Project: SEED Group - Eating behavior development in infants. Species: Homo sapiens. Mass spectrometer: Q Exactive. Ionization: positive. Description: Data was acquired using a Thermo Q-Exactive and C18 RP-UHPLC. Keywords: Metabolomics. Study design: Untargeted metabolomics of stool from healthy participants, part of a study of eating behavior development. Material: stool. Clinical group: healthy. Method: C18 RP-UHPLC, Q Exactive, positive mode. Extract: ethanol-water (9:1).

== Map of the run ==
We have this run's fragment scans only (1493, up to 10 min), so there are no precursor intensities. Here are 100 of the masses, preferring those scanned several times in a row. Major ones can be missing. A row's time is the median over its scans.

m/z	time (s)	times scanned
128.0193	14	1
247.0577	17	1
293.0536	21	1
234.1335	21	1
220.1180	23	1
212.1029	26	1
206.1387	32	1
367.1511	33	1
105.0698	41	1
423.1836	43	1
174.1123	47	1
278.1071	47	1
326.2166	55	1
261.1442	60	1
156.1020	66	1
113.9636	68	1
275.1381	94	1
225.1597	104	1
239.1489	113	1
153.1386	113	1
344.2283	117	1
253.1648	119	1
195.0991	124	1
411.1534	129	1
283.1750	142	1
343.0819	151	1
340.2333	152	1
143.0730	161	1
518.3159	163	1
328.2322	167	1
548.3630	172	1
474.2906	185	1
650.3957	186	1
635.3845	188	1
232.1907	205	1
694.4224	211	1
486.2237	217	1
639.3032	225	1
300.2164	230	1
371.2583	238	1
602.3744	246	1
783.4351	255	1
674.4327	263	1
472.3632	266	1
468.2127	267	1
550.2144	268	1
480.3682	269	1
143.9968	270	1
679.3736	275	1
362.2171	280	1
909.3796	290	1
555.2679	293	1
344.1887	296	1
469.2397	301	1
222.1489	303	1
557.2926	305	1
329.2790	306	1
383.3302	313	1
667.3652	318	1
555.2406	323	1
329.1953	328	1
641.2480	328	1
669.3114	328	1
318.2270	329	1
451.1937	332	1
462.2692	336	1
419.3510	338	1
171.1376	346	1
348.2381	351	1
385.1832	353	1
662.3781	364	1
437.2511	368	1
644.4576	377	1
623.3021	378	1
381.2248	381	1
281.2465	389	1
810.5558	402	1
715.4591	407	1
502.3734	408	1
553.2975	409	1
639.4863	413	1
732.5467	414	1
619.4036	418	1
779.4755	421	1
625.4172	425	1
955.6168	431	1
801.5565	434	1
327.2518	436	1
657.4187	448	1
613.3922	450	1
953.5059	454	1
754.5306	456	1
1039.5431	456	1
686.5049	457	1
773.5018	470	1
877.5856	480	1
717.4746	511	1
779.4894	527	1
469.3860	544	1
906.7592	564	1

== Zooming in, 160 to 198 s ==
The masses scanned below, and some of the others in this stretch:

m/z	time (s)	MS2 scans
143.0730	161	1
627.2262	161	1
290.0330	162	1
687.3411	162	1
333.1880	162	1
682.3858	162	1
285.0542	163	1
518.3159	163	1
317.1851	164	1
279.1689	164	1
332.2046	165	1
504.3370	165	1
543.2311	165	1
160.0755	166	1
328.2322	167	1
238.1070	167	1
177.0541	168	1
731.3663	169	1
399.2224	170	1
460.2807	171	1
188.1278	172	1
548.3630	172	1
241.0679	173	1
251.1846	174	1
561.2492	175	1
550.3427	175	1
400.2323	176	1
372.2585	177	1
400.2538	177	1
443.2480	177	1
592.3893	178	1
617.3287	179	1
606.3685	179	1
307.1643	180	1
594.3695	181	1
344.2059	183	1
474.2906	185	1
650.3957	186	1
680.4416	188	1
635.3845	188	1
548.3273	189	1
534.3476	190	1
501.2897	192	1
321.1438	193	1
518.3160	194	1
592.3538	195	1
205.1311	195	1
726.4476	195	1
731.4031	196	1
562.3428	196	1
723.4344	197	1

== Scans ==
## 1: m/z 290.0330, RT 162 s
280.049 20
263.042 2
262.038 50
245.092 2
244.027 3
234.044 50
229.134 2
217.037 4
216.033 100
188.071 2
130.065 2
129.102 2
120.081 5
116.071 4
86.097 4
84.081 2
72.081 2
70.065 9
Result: Likely calcium adduct ion: CaC12H12NO5+. Estimated probability 0.55.

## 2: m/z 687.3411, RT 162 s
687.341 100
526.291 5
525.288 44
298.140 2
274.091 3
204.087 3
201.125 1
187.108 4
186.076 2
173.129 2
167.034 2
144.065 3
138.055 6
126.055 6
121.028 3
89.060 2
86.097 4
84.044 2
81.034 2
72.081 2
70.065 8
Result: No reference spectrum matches. Formula: undetermined. Mass differences fit C6H10O5 to 525.288. Fragments with one fitting formula: 144.065 C6H10NO3+, 126.055 C6H8NO2+, 86.097 C5H12N+, 70.065 C4H8N+. Commonly read as 70.065 (proline immonium), though other structures fit.

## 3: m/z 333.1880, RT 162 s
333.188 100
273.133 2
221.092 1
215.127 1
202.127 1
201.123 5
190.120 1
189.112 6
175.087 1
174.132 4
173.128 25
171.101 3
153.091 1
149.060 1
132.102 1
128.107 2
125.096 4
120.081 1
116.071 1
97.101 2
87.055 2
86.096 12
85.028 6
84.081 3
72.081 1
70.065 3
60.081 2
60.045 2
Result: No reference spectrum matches. Ranked ion formulas (unconfirmed): C12H25N6O5+ 0.10. Fragments with one fitting formula: 173.128 C8H17N2O2+, 128.107 C7H14NO+, 125.096 C8H13O+, 97.101 C7H13+, 87.055 C3H7N2O+, 86.096 C5H12N+, 85.028 C4H5O2+, 84.081 C5H10N+, 72.081 C4H10N+, 70.065 C4H8N+, 60.081 C3H10N+, 60.045 C2H6NO+. Commonly read as 86.096 (leucine or isoleucine immonium), 85.028 (the acylcarnitine marker), though other structures fit.

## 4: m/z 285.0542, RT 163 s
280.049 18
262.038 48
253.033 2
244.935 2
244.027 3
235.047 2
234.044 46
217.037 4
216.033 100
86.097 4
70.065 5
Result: Likely calcium adduct ion: CaC13H13N2O3+. Estimated probability 0.75.

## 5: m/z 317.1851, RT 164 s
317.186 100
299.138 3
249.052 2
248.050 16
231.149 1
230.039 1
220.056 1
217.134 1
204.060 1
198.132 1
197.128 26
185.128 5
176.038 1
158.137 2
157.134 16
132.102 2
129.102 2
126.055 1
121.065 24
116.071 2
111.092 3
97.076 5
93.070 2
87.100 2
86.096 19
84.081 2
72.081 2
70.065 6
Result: Tentative composition C18H25N2O3+. Estimated probability 0.51.
Fragment ions:
m/z 70.065 C4H8N+
m/z 72.081 C4H10N+
m/z 84.081 C5H10N+
m/z 86.096 C5H12N+
m/z 93.070 C7H9+
m/z 97.076 C5H9N2+
m/z 111.092 C6H11N2+
m/z 116.071 C5H10NO2+
m/z 121.065 C8H9O+
m/z 126.055 C6H8NO2+
m/z 129.102 C6H13N2O+
m/z 132.102 C6H14NO2+
m/z 157.134 C8H17N2O+
m/z 185.128 C9H17N2O2+
m/z 197.128 C10H17N2O2+
m/z 217.134 C13H17N2O+
m/z 231.149 C14H19N2O+ loss of C4H6O2
m/z 317.186 C18H25N2O3+ (precursor)

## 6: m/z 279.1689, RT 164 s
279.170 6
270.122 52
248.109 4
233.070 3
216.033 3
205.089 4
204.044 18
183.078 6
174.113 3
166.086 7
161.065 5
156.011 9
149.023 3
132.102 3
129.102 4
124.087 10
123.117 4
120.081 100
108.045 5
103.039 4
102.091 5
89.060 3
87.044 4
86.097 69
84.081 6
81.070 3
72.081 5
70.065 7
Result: Tentatively H-Leu-Phe-OH, CC(C)CC(N)C(=O)NC(Cc1ccccc1)C(=O)O or a related isomer (C15H22N2O3, [M+H]+). Estimated probability 0.58. Likely class: Carboxylic acids and derivatives.
Fragment ions:
m/z 70.065 C4H8N+
m/z 72.081 C4H10N+
m/z 84.081 C5H10N+
m/z 86.097 C5H12N+
m/z 87.044 C4H7O2+
m/z 102.091 C5H12NO+
m/z 108.045 C6H6NO+
m/z 120.081 C8H10N+
m/z 129.102 C6H13N2O+
m/z 166.086 C9H12NO2+
m/z 279.170 C15H23N2O3+ (precursor)
Chance of each structure for C15H22N2O3 [M+H]+:
H-Leu-Phe-OH, CC(C)CC(N)C(=O)NC(Cc1ccccc1)C(=O)O 9%
H-Phe-Leu-OH, CC(C)CC(NC(=O)C(N)Cc1ccccc1)C(=O)O 6%
H-Ile-Phe, CCC(C)C(N)C(=O)NC(Cc1ccccc1)C(=O)O 5%
none of these 80%

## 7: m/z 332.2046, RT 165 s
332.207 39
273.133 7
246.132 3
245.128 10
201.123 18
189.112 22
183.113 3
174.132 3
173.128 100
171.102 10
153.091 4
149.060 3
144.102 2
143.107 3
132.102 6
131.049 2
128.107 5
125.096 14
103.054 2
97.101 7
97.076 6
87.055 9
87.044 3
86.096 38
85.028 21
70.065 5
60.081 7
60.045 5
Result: Tentative composition C16H30NO6+.

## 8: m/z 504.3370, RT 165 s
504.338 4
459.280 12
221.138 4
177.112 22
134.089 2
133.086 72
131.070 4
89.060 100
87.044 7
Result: [M+NH4]+ of C22H46O11; best candidate, uncertain: CCOCCOCCOCCOCCOCCOCCOCCOCCOCCOCCO. Estimated probability 0.64. Likely class: Organooxygen compounds.
Fragment ions:
m/z 87.044 C4H7O2+
m/z 89.060 C4H9O2+
m/z 177.112 C8H17O4+
m/z 459.280 C20H43O11+ loss of C2H7N
m/z 504.338 C22H50NO11+ (precursor)
Chance of each structure for C22H46O11 [M+NH4]+:
CCOCCOCCOCCOCCOCCOCCOCCOCCOCCOCCO 64%
OCCOCCOCCOCCOCCCCOCCOCCOCCOCCOCCO 3%
none of these 33%

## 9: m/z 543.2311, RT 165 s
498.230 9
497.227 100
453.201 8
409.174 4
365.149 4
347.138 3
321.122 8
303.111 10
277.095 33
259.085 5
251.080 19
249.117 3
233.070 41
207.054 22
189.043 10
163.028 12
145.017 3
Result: Tentative composition C26H36N2NaO9+. Another ion of the same compound would help confirm this. Estimated probability 0.64.
Fragment ions:
m/z 251.080 C13H12N2NaO2+
m/z 259.085 C15H12N2NaO+
m/z 277.095 C15H14N2NaO2+
m/z 303.111 C17H16N2NaO2+
m/z 321.122 C17H18N2NaO3+
m/z 497.227 C25H34N2NaO7+ loss of CH2O2

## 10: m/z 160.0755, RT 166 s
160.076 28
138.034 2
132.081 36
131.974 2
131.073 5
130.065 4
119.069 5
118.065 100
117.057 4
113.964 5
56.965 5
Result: Likely Indole-3-acetaldehyde, O=CCc1c[nH]c2ccccc12 (C10H9NO, [M+H]+). Estimated probability 0.76. Likely class: Indoles and derivatives.
Fragment ions:
m/z 118.065 C8H8N+ loss of C2H2O
m/z 132.081 C9H10N+ loss of CO
m/z 160.076 C10H10NO+ (precursor)
Chance of each structure for C10H9NO [M+H]+:
Indole-3-acetaldehyde, O=CCc1c[nH]c2ccccc12 76%
none of these 24%

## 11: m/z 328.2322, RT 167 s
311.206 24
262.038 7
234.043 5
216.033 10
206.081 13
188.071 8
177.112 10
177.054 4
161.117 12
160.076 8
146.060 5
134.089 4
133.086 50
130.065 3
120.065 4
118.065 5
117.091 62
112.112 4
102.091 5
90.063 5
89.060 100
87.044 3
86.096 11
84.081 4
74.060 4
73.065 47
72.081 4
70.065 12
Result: [M+NH4]+ of C14H30O7; best candidate, uncertain: CCOCCOCCOCCOCCOCCOCCO. Estimated probability 0.68. Likely class: Organooxygen compounds.
Fragment ions:
m/z 73.065 C4H9O+
m/z 89.060 C4H9O2+
m/z 117.091 C6H13O2+
m/z 161.117 C8H17O3+
m/z 177.112 C8H17O4+
m/z 311.206 C14H31O7+ loss of NH3
Chance of each structure for C14H30O7 [M+NH4]+:
CCOCCOCCOCCOCCOCCOCCO 68%
none of these 32%

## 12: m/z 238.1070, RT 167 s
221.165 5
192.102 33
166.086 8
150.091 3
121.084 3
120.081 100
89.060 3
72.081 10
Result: [M+H]+ of C12H15NO4; best candidate, uncertain: N-lactoyl-phenylalanine, CC(O)C(=O)NC(Cc1ccccc1)C(=O)O. Estimated probability 0.58. Likely class: Carboxylic acids and derivatives.
Fragment ions:
m/z 72.081 C4H10N+
m/z 120.081 C8H10N+
m/z 166.086 C9H12NO2+ loss of C3H4O2
m/z 192.102 C11H14NO2+ loss of CH2O2
Chance of each structure for C12H15NO4 [M+H]+:
N-lactoyl-phenylalanine, CC(O)C(=O)NC(Cc1ccccc1)C(=O)O 58%
3-hydroxypropionyl phenylalanine, O=C(CCO)NC(Cc1ccccc1)C(=O)O 7%
none of these 35%

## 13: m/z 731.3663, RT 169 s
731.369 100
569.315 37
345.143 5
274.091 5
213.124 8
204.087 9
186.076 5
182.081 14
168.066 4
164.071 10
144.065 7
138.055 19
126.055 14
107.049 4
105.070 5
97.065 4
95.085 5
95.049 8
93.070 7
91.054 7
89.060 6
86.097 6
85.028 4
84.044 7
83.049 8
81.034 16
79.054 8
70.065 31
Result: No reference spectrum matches. Formula: undetermined. Mass differences fit C6H10O5 to 569.315. Fragments with one fitting formula: 168.066 C8H10NO3+, 144.065 C6H10NO3+, 138.055 C7H8NO2+, 126.055 C6H8NO2+, 107.049 C7H7O+, 105.070 C8H9+, 97.065 C6H9O+, 95.085 C7H11+, 95.049 C6H7O+, 93.070 C7H9+, 91.054 C7H7+, 89.060 C4H9O2+, 86.097 C5H12N+, 85.028 C4H5O2+, 84.044 C4H6NO+, 83.049 C5H7O+, 81.034 C5H5O+, 79.054 C6H7+, 70.065 C4H8N+. Commonly read as 91.054 (benzyl or tropylium), 89.060 (polyethylene glycol unit), 86.097 (leucine or isoleucine immonium), though other structures fit.

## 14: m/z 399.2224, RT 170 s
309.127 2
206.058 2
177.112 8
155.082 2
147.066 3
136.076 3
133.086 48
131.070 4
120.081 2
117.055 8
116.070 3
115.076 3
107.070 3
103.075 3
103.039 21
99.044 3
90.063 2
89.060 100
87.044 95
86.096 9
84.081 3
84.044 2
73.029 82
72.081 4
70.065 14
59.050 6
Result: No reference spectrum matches. Formula: undetermined. Fragments with one fitting formula: 117.055 C5H9O3+, 103.039 C4H7O3+, 89.060 C4H9O2+, 87.044 C4H7O2+, 86.096 C5H12N+, 73.029 C3H5O2+, 70.065 C4H8N+, 59.050 C3H7O+. Commonly read as 89.060 (polyethylene glycol unit), though other structures fit.

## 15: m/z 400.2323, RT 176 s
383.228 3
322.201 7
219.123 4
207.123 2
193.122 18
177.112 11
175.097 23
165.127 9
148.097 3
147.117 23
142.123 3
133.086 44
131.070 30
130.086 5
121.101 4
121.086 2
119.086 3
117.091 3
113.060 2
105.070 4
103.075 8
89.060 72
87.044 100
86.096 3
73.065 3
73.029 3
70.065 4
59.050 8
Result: Tentative composition C20H34NO7+. Estimated probability 0.83.
Fragment ions:
m/z 59.050 C3H7O+
m/z 70.065 C4H8N+
m/z 87.044 C4H7O2+
m/z 89.060 C4H9O2+
m/z 103.075 C5H11O2+
m/z 105.070 C8H9+
m/z 121.101 C9H13+
m/z 130.086 C6H12NO2+
m/z 131.070 C6H11O3+
m/z 147.117 C11H15+
m/z 165.127 C11H17O+
m/z 175.097 C8H15O4+
m/z 177.112 C8H17O4+
m/z 193.122 C12H17O2+
m/z 322.201 C18H28NO4+ loss of C2H6O3

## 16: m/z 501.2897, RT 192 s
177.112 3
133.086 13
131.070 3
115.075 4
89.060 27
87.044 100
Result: The ion is C22H45O12+. Estimated probability 0.95.
Fragment ions:
m/z 87.044 C4H7O2+
m/z 89.060 C4H9O2+

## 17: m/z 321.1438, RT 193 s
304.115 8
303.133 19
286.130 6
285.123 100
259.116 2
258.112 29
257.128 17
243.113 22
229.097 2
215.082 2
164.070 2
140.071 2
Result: Ion C16H21N2O5+, likely [M+H]+ of C16H20N2O5; structure open. Estimated probability 0.90.
Fragment ions:
m/z 243.113 C14H15N2O2+ loss of C2H6O3
m/z 257.128 C15H17N2O2+ loss of CH2O2 + H2O
m/z 258.112 C15H16NO3+ loss of CH5NO2
m/z 285.123 C16H17N2O3+ loss of 2 H2O
m/z 303.133 C16H19N2O4+ loss of H2O

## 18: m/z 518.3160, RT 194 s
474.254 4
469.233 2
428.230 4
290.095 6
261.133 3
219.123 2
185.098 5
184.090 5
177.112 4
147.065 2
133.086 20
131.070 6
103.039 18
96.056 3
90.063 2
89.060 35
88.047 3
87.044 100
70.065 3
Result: Ion C22H48NO12+, likely [M+NH4]+ of C22H44O12; structure open. Estimated probability 0.95. Likely class: Carboxylic acids and derivatives.
Fragment ions:
m/z 87.044 C4H7O2+
m/z 89.060 C4H9O2+
m/z 103.039 C4H7O3+
m/z 131.070 C6H11O3+
m/z 177.112 C8H17O4+
m/z 474.254 C19H40NO12+ loss of C3H8
Chance of each structure for C22H44O12 [M+NH4]+:
CC(=O)OCCOCCOCCOCCOCCOCCOCCOCCOCCOCCO (in silico) 21%
COC(=O)CCOCCOCCOCCOCCOCCOCCOCCOCCOCCO 3%
none of these 76%

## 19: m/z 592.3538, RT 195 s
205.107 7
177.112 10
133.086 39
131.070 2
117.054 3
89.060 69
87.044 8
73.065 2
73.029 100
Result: Ion C25H54NO14+, likely [M+NH4]+ of C25H50O14; structure open. Estimated probability 0.98. Likely class: Carboxylic acids and derivatives.
Fragment ions:
m/z 73.029 C3H5O2+
m/z 87.044 C4H7O2+
m/z 89.060 C4H9O2+
m/z 177.112 C8H17O4+
m/z 205.107 C9H17O5+
Chance of each structure for C25H50O14 [M+NH4]+:
O=COCCOCCOCCOCCOCCOCCOCCOCCOCCOCCOCCOCCO (in silico) 19%
COC(=O)COCCOCCOCCOCCOCCOCCOCCOCCOCCOCCOCCO 5%
O=C(O)CCOCCOCCOCCOCCOCCOCCOCCOCCOCCOCCOCCO 4%
none of these 72%

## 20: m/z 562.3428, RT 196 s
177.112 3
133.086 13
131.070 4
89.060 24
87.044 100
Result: Ion C24H52NO13+, likely [M+NH4]+ of C24H48O13; structure open. Estimated probability 1.00. Likely class: Organooxygen compounds.
Fragment ions:
m/z 87.044 C4H7O2+
m/z 89.060 C4H9O2+
Chance of each structure for C24H48O13 [M+NH4]+:
CC(=O)OCCOCCOCCOCCOCCOCCOCCOCCOCCOCCOCCO (in silico) 22%
none of these 78%

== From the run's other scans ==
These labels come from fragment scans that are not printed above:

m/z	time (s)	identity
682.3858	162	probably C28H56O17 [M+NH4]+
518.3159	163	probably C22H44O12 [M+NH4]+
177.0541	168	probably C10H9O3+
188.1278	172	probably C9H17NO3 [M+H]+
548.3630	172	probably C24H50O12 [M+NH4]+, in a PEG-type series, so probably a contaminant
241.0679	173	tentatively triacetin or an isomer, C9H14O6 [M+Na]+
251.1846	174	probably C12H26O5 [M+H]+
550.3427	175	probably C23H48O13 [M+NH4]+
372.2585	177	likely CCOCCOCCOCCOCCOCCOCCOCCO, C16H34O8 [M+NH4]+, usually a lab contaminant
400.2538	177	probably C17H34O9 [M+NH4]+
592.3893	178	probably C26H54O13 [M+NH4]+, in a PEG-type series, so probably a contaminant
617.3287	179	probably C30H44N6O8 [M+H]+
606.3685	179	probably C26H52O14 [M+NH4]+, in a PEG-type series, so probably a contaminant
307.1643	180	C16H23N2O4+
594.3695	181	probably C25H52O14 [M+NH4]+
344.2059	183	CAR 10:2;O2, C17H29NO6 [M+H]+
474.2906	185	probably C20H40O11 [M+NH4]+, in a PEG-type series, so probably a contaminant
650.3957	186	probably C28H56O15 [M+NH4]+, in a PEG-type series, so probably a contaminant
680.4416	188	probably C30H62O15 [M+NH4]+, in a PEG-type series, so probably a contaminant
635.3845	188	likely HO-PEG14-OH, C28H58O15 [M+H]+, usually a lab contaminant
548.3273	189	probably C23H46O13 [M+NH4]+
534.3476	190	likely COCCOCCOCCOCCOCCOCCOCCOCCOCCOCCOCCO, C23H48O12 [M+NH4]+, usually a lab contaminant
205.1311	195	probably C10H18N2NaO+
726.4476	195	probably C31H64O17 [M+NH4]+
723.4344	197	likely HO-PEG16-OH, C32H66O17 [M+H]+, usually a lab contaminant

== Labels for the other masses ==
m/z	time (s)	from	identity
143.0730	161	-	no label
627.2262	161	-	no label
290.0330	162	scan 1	probably a calcium adduct ion
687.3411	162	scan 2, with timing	probably [M+Na]+ of the molecule that gives 682.3858 (C28H56O17)
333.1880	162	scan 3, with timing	probably [M+Na]+ of the molecule that gives 328.2322 (tentatively CCOCCOCCOCCOCCOCCOCCO), usually a lab contaminant
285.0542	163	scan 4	probably a calcium adduct ion
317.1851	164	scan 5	tentatively C18H25N2O3+
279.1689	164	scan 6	tentatively H-Leu-Phe-OH or an isomer, C15H22N2O3 [M+H]+
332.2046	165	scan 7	tentatively C16H30NO6+
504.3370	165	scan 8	tentatively CCOCCOCCOCCOCCOCCOCCOCCOCCOCCOCCO, C22H46O11 [M+NH4]+, usually a lab contaminant
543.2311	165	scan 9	tentatively C26H36N2NaO9+
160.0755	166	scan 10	likely Indole-3-acetaldehyde, C10H9NO [M+H]+
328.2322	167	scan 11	tentatively CCOCCOCCOCCOCCOCCOCCO, C14H30O7 [M+NH4]+, usually a lab contaminant
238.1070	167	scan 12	tentatively N-lactoyl-phenylalanine, C12H15NO4 [M+H]+
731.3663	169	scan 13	no label
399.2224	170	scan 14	no label
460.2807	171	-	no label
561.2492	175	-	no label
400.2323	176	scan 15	tentatively C20H34NO7+
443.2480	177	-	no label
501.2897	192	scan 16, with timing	probably [M+H]+ of the molecule that gives 518.3160 (C22H44O12), in a PEG-type series, so probably a contaminant
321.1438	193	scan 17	probably C16H20N2O5 [M+H]+
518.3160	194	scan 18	probably C22H44O12 [M+NH4]+, in a PEG-type series, so probably a contaminant
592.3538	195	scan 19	probably C25H50O14 [M+NH4]+
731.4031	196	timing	probably [M+Na]+ of the molecule that gives 726.4476 (C31H64O17)
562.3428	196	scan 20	probably C24H48O13 [M+NH4]+, in a PEG-type series, so probably a contaminant

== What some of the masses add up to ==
- At 162 s, 2 masses probably come from one molecule, C28H56O17: 682.3858 [M+NH4]+ and 687.3411 [M+Na]+.
- At 167 s, 2 masses probably come from one molecule, tentatively CCOCCOCCOCCOCCOCCOCCO (C14H30O7), usually a lab contaminant: 328.2322 [M+NH4]+ and 333.1880 [M+Na]+.
- At 194 s, 2 masses probably come from one molecule, C22H44O12, in a PEG-type series, so probably a contaminant: 518.3160 [M+NH4]+ and 501.2897 [M+H]+.
- At 195 s, 2 masses probably come from one molecule, C31H64O17: 726.4476 [M+NH4]+ and 731.4031 [M+Na]+.